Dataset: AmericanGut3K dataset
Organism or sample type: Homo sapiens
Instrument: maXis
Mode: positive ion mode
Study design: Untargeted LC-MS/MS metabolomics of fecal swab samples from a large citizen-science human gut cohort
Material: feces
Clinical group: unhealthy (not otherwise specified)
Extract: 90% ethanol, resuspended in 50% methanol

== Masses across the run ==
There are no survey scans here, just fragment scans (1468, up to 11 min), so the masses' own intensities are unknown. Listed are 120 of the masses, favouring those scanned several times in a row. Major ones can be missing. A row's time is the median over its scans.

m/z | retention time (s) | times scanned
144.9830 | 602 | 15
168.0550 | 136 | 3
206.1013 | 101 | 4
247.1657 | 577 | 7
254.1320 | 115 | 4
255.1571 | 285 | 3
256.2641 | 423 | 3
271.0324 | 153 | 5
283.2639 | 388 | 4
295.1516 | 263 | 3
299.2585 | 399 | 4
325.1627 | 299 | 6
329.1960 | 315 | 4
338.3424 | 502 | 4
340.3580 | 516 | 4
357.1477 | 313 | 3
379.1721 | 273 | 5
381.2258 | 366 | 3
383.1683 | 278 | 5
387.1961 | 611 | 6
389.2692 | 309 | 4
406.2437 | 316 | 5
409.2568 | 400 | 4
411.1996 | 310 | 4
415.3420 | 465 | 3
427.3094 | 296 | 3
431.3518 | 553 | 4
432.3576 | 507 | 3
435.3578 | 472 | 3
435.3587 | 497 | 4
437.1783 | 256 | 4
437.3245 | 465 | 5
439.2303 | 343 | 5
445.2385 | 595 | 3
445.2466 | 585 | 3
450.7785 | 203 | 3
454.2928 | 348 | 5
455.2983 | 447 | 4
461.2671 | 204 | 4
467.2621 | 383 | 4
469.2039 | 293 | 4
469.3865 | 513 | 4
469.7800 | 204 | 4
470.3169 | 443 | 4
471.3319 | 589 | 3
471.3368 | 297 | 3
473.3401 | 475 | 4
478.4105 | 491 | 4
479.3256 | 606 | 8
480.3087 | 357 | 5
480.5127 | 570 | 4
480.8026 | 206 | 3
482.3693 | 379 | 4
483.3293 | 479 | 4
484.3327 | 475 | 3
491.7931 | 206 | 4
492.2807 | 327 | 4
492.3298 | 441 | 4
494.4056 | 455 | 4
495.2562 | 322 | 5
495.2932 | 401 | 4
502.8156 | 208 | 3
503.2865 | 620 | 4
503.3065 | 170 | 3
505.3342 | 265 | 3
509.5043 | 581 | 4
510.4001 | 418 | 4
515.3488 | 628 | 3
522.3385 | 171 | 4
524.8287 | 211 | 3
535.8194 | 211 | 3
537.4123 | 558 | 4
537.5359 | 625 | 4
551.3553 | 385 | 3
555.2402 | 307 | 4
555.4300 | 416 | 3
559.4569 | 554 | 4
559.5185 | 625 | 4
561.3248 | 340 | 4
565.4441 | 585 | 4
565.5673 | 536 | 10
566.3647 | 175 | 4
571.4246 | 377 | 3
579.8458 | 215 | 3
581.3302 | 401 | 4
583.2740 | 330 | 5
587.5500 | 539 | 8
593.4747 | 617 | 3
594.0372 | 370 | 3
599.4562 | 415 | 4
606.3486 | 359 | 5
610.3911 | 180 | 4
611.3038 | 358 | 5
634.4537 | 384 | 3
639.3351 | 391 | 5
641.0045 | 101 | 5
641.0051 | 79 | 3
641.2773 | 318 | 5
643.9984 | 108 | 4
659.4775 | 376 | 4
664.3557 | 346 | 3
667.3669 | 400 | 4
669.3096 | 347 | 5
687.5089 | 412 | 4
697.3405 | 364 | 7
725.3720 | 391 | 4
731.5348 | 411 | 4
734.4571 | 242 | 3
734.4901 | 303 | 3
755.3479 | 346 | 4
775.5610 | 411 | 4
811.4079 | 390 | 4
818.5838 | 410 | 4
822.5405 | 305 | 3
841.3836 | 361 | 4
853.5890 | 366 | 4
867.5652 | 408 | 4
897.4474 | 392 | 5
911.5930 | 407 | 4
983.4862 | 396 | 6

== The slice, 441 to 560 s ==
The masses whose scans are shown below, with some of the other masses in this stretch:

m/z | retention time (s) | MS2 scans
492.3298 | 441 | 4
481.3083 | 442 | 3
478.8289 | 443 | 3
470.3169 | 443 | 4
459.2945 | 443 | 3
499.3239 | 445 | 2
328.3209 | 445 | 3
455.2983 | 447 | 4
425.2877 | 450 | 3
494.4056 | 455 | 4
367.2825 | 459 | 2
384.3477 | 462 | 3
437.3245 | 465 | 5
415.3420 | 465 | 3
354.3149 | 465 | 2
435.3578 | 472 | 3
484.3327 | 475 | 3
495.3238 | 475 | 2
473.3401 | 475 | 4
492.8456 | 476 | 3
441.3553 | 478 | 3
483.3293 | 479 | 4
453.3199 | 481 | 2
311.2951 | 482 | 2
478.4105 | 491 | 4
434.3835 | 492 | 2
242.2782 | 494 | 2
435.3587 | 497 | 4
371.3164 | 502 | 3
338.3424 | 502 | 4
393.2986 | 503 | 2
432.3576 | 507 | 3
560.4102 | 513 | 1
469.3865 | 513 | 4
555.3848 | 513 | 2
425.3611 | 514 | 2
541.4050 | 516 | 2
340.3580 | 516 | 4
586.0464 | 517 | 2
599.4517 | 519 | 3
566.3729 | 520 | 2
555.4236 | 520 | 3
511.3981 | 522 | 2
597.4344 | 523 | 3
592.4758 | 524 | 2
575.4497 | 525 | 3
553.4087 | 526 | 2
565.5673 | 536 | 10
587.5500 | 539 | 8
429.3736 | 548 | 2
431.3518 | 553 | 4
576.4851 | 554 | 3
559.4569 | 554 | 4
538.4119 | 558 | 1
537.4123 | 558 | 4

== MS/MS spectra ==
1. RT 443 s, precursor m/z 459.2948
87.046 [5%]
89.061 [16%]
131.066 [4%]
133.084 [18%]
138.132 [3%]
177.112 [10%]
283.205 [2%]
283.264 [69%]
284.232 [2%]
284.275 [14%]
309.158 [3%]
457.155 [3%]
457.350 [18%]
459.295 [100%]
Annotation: Ion formula probably C24H43O8+. A better scan would help confirm this.
Assigned peaks:
- 177.112: C8H17O4+
- 283.264: C18H35O2+
- 459.295: precursor

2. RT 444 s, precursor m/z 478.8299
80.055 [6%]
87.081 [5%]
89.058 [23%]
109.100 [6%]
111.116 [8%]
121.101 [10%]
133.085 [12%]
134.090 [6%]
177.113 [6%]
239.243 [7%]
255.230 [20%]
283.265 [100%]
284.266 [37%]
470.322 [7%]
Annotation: Fragments with one fitting formula: 121.101 C9H13+, 111.116 C8H15+, 87.081 C5H11O+. No confident formula. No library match.

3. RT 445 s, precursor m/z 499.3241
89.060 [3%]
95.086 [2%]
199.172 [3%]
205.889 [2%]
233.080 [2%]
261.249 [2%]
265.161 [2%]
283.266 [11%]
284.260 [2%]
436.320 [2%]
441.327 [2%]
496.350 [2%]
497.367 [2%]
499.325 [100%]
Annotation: Fragments with one fitting formula: 95.086 C7H11+, 89.060 C4H9O2+. Commonly read as 89.060 (polyethylene glycol unit), though other structures fit. No confident formula. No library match.

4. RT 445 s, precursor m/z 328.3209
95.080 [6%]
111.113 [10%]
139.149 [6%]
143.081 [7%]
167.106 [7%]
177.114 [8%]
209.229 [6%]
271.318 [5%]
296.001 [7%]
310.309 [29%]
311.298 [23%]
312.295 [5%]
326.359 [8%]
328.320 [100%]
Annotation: [M+H]+ of C20H41NO2; a weak lead is NAE 18:0, CCCCCCCCCCCCCCCCCC(=O)NCCO or something close to it.

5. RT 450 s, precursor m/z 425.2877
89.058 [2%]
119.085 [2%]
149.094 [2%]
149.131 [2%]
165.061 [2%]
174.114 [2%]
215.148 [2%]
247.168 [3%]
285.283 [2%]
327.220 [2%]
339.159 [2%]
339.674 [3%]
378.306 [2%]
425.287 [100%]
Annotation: Ion formula probably C22H42NaO6+. A better scan would help confirm this.

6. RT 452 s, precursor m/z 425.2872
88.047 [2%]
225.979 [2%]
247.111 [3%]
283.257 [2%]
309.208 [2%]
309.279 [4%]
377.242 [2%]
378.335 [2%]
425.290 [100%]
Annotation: Ion formula probably C22H42NaO6+. A better scan would help confirm this.

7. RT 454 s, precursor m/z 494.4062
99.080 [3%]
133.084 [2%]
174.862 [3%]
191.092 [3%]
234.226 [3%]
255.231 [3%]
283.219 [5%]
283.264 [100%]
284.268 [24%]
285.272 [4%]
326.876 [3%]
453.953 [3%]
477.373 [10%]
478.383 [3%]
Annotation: Composition C26H56NO7+; not identified further. Much of the strong signal is not assigned to this ion.

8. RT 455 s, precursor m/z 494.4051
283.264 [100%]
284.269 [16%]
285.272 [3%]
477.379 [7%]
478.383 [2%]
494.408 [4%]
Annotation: Composition C26H56NO7+; not identified further. Much of the strong signal is not assigned to this ion.

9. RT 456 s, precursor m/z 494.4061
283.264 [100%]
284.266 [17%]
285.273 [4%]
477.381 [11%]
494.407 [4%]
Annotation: Composition C26H56NO7+; not identified further. Much of the strong signal is not assigned to this ion.

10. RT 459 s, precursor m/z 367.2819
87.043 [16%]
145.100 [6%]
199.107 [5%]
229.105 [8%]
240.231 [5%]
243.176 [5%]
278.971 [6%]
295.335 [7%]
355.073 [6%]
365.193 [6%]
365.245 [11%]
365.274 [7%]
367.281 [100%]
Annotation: Ion formula probably C20H40NaO4+. A better scan would help confirm this.

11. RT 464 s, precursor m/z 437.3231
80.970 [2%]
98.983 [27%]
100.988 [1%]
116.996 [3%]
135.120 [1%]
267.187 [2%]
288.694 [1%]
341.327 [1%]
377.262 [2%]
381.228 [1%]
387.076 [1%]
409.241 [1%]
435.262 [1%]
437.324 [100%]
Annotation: Ion formula probably C24H46NaO5+. Another ion of the same compound would help confirm this.

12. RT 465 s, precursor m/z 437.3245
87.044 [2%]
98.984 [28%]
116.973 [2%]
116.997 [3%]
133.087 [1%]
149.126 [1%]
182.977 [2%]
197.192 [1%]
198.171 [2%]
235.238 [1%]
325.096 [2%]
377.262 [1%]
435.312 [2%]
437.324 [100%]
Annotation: Ion formula probably C24H46NaO5+. Another ion of the same compound would help confirm this.
Assigned peaks:
- 87.044: C4H7O2+
- 437.324: precursor

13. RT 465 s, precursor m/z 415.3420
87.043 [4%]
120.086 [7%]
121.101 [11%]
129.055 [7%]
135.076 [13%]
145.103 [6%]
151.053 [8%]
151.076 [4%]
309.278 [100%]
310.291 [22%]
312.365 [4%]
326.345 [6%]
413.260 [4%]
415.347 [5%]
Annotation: Ion C24H47O5+, likely [M+H]+ of C24H46O5; structure open. Likely class: Fatty Acyls.
Assigned peaks:
- 87.043: C4H7O2+
- 121.101: C9H13+
- 129.055: C6H9O3+
- 309.278: C20H37O2+
Candidates for C24H46O5 [M+H]+, with the chance of each:
- 2-[2-(2-hydroxyethoxy)ethoxy]ethyl (Z)-octadec-9-enoate, CCCCCCCCC=CCCCCCCCC(=O)OCCOCCOCCO, p=46%
- 3-(12-hydroxydodecanoyloxy)dodecanoic acid, CCCCCCCCCC(CC(=O)O)OC(=O)CCCCCCCCCCCO, p=7%
- 5-hydroxy-9-oxo-9-pentadecan-8-yloxynonanoic acid, CCCCCCCC(CCCCCCC)OC(=O)CCCC(O)CCCC(=O)O, p=4%
- none of these, p=43%

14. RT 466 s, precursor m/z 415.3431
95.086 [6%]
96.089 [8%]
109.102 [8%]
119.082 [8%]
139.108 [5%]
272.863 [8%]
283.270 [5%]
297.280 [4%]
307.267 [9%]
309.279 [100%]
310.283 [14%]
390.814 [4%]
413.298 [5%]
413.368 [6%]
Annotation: [M+H]+ of C24H46O5; a weak lead is 2-[2-(2-hydroxyethoxy)ethoxy]ethyl (Z)-octadec-9-enoate, CCCCCCCCC=CCCCCCCCC(=O)OCCOCCOCCO or something close to it. A better scan would help confirm this.
Assigned peaks:
- 109.102: C8H13+
- 297.280: C19H37O2+
- 309.279: C20H37O2+

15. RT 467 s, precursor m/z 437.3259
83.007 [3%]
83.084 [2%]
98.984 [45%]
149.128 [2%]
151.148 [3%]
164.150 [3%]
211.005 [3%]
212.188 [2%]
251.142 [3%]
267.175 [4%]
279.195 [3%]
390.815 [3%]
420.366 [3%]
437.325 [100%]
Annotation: Comes out with scan 14, and the two masses fit one molecule, C24H46O5, as [M+H]+ there and [M+Na]+ here. Without that clue: Fragments with one fitting formula: 151.148 C11H19+, 149.128 C6H17N2O2+. No confident formula. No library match.

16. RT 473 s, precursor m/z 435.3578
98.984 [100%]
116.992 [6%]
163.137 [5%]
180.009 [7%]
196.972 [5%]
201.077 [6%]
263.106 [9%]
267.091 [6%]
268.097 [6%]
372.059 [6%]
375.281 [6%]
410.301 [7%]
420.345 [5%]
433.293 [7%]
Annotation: Ion C24H52O4P+, likely [M+H]+ of C24H51O4P; structure open. A better scan would help confirm this.
Assigned peaks:
- 98.984: H4O4P+
Candidates for C24H51O4P [M+H]+, with the chance of each:
- Tris(2-ethylhexyl)phosphate, CCCCC(CC)COP(=O)(OCC(CC)CCCC)OCC(CC)CCCC, p=27%
- didodecyl hydrogen phosphate, CCCCCCCCCCCCOP(=O)(O)OCCCCCCCCCCCC, p=6%
- trioctyl phosphate, CCCCCCCCOP(=O)(OCCCCCCCC)OCCCCCCCC, p=4%
- tetracosyl dihydrogen phosphate, CCCCCCCCCCCCCCCCCCCCCCCCOP(=O)(O)O, p=3%
- none of these, p=60%

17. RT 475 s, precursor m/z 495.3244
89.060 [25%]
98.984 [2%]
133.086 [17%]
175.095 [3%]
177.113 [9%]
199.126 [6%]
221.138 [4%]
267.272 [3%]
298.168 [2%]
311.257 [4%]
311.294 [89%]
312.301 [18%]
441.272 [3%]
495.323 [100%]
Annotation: Fragments with one fitting formula: 89.060 C4H9O2+. Commonly read as 89.060 (polyethylene glycol unit), though other structures fit. No confident formula. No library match.

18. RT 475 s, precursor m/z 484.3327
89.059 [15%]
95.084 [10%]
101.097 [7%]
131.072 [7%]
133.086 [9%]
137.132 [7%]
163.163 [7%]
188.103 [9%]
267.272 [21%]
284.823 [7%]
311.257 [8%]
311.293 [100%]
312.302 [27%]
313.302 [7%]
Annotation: Fragments with one fitting formula: 137.132 C10H17+, 89.059 C4H9O2+. Commonly read as 89.059 (polyethylene glycol unit), though other structures fit. No confident formula. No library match.

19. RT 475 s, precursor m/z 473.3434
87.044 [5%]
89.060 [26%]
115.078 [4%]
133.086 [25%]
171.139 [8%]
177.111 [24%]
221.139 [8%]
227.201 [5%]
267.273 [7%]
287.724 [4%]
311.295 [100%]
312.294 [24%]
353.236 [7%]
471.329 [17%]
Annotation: Fragments with one fitting formula: 89.060 C4H9O2+. Commonly read as 89.060 (polyethylene glycol unit), though other structures fit. Ranked ion formulas (unconfirmed): C24H50NaO7+, score 0.09. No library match.

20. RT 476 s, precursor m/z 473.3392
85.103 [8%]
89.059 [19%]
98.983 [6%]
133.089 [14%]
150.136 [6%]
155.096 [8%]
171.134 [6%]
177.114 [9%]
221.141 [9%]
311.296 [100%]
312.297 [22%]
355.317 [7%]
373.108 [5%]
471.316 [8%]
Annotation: Ion formula probably C28H45N2O4+. A better scan would help confirm this.

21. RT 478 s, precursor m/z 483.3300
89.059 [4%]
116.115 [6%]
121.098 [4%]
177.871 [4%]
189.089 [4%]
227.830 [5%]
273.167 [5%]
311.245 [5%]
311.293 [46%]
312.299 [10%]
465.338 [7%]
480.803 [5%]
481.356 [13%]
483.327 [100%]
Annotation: Ion formula probably C25H48NaO7+. Another ion of the same compound would help confirm this.

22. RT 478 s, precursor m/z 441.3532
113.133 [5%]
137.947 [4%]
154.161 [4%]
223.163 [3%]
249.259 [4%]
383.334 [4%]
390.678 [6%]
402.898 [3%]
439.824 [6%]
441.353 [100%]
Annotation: Ion formula probably C24H50NaO5+. Another ion of the same compound would help confirm this.

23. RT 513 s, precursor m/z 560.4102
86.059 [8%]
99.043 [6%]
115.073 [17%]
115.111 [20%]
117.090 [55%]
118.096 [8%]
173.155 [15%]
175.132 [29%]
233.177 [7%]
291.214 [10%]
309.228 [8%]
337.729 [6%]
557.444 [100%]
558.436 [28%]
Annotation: Ion formula probably C37H54NO3+. A better scan would help confirm this.

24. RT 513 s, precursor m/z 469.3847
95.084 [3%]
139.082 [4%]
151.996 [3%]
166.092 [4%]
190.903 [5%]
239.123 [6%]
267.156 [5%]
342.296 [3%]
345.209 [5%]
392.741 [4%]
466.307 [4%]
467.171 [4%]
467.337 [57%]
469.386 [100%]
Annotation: Ion formula probably C26H54NaO5+. Another ion of the same compound would help confirm this.

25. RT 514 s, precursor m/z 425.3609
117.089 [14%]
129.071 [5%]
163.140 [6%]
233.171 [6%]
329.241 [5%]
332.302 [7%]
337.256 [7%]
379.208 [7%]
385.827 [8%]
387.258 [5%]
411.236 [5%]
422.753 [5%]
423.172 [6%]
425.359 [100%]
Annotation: Ion formula probably C26H49O4+. A better scan would help confirm this.

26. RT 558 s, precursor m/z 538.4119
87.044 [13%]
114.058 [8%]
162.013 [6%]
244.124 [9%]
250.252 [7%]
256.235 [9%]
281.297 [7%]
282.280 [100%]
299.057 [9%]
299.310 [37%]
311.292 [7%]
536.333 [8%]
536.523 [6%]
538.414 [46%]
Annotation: Fragments with one fitting formula: 87.044 C4H7O2+. No confident formula. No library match.

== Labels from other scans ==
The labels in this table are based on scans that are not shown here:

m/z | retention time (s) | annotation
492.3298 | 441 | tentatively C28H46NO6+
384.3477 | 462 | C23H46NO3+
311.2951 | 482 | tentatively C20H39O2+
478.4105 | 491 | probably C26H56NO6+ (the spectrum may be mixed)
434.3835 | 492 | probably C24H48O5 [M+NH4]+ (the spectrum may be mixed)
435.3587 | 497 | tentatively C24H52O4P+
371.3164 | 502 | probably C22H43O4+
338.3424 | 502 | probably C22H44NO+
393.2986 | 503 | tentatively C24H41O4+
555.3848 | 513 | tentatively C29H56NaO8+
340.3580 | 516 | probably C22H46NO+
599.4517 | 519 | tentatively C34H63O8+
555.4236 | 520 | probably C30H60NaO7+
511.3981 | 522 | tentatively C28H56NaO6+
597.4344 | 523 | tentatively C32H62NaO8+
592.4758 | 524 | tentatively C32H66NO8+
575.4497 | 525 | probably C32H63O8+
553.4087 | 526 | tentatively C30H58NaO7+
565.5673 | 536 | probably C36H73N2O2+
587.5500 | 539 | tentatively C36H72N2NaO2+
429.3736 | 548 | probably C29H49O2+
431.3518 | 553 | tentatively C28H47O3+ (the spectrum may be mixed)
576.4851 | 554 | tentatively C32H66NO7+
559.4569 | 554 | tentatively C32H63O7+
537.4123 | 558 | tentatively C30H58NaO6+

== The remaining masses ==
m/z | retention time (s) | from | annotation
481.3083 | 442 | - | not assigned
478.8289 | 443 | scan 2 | not assigned
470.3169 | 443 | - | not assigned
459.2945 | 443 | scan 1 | tentatively C24H43O8+
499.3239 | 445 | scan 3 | not assigned
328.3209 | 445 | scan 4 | tentatively NAE 18:0 or an isomer, C20H41NO2 [M+H]+
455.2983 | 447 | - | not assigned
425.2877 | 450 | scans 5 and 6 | tentatively C22H42NaO6+
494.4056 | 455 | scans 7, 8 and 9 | probably C26H56NO7+ (the spectrum may be mixed)
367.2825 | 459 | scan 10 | tentatively C20H40NaO4+
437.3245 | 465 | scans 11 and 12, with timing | probably [M+Na]+ of the molecule that gives 415.3420 (C24H46O5), usually a lab contaminant
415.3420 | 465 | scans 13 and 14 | tentatively 2-[2-(2-hydroxyethoxy)ethoxy]ethyl (Z)-octadec-9-enoate or an isomer, C24H46O5 [M+H]+, usually a lab contaminant
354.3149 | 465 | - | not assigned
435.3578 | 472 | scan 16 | probably C24H51O4P [M+H]+
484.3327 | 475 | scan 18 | not assigned
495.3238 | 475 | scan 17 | not assigned
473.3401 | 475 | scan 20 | tentatively C28H45N2O4+
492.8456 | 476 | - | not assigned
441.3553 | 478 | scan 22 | tentatively C24H50NaO5+
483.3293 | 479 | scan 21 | tentatively C25H48NaO7+
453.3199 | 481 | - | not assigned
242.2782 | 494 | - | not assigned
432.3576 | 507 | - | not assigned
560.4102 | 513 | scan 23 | tentatively C37H54NO3+
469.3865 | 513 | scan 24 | tentatively C26H54NaO5+
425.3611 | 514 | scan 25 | tentatively C26H49O4+
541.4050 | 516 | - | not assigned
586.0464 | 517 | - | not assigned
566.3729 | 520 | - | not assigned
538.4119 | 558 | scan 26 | not assigned

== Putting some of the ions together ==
- At 465 s, 2 masses probably come from one molecule, tentatively 2-[2-(2-hydroxyethoxy)ethoxy]ethyl (Z)-octadec-9-enoate or an isomer (C24H46O5), usually a lab contaminant: 415.3420 [M+H]+ and 437.3245 [M+Na]+.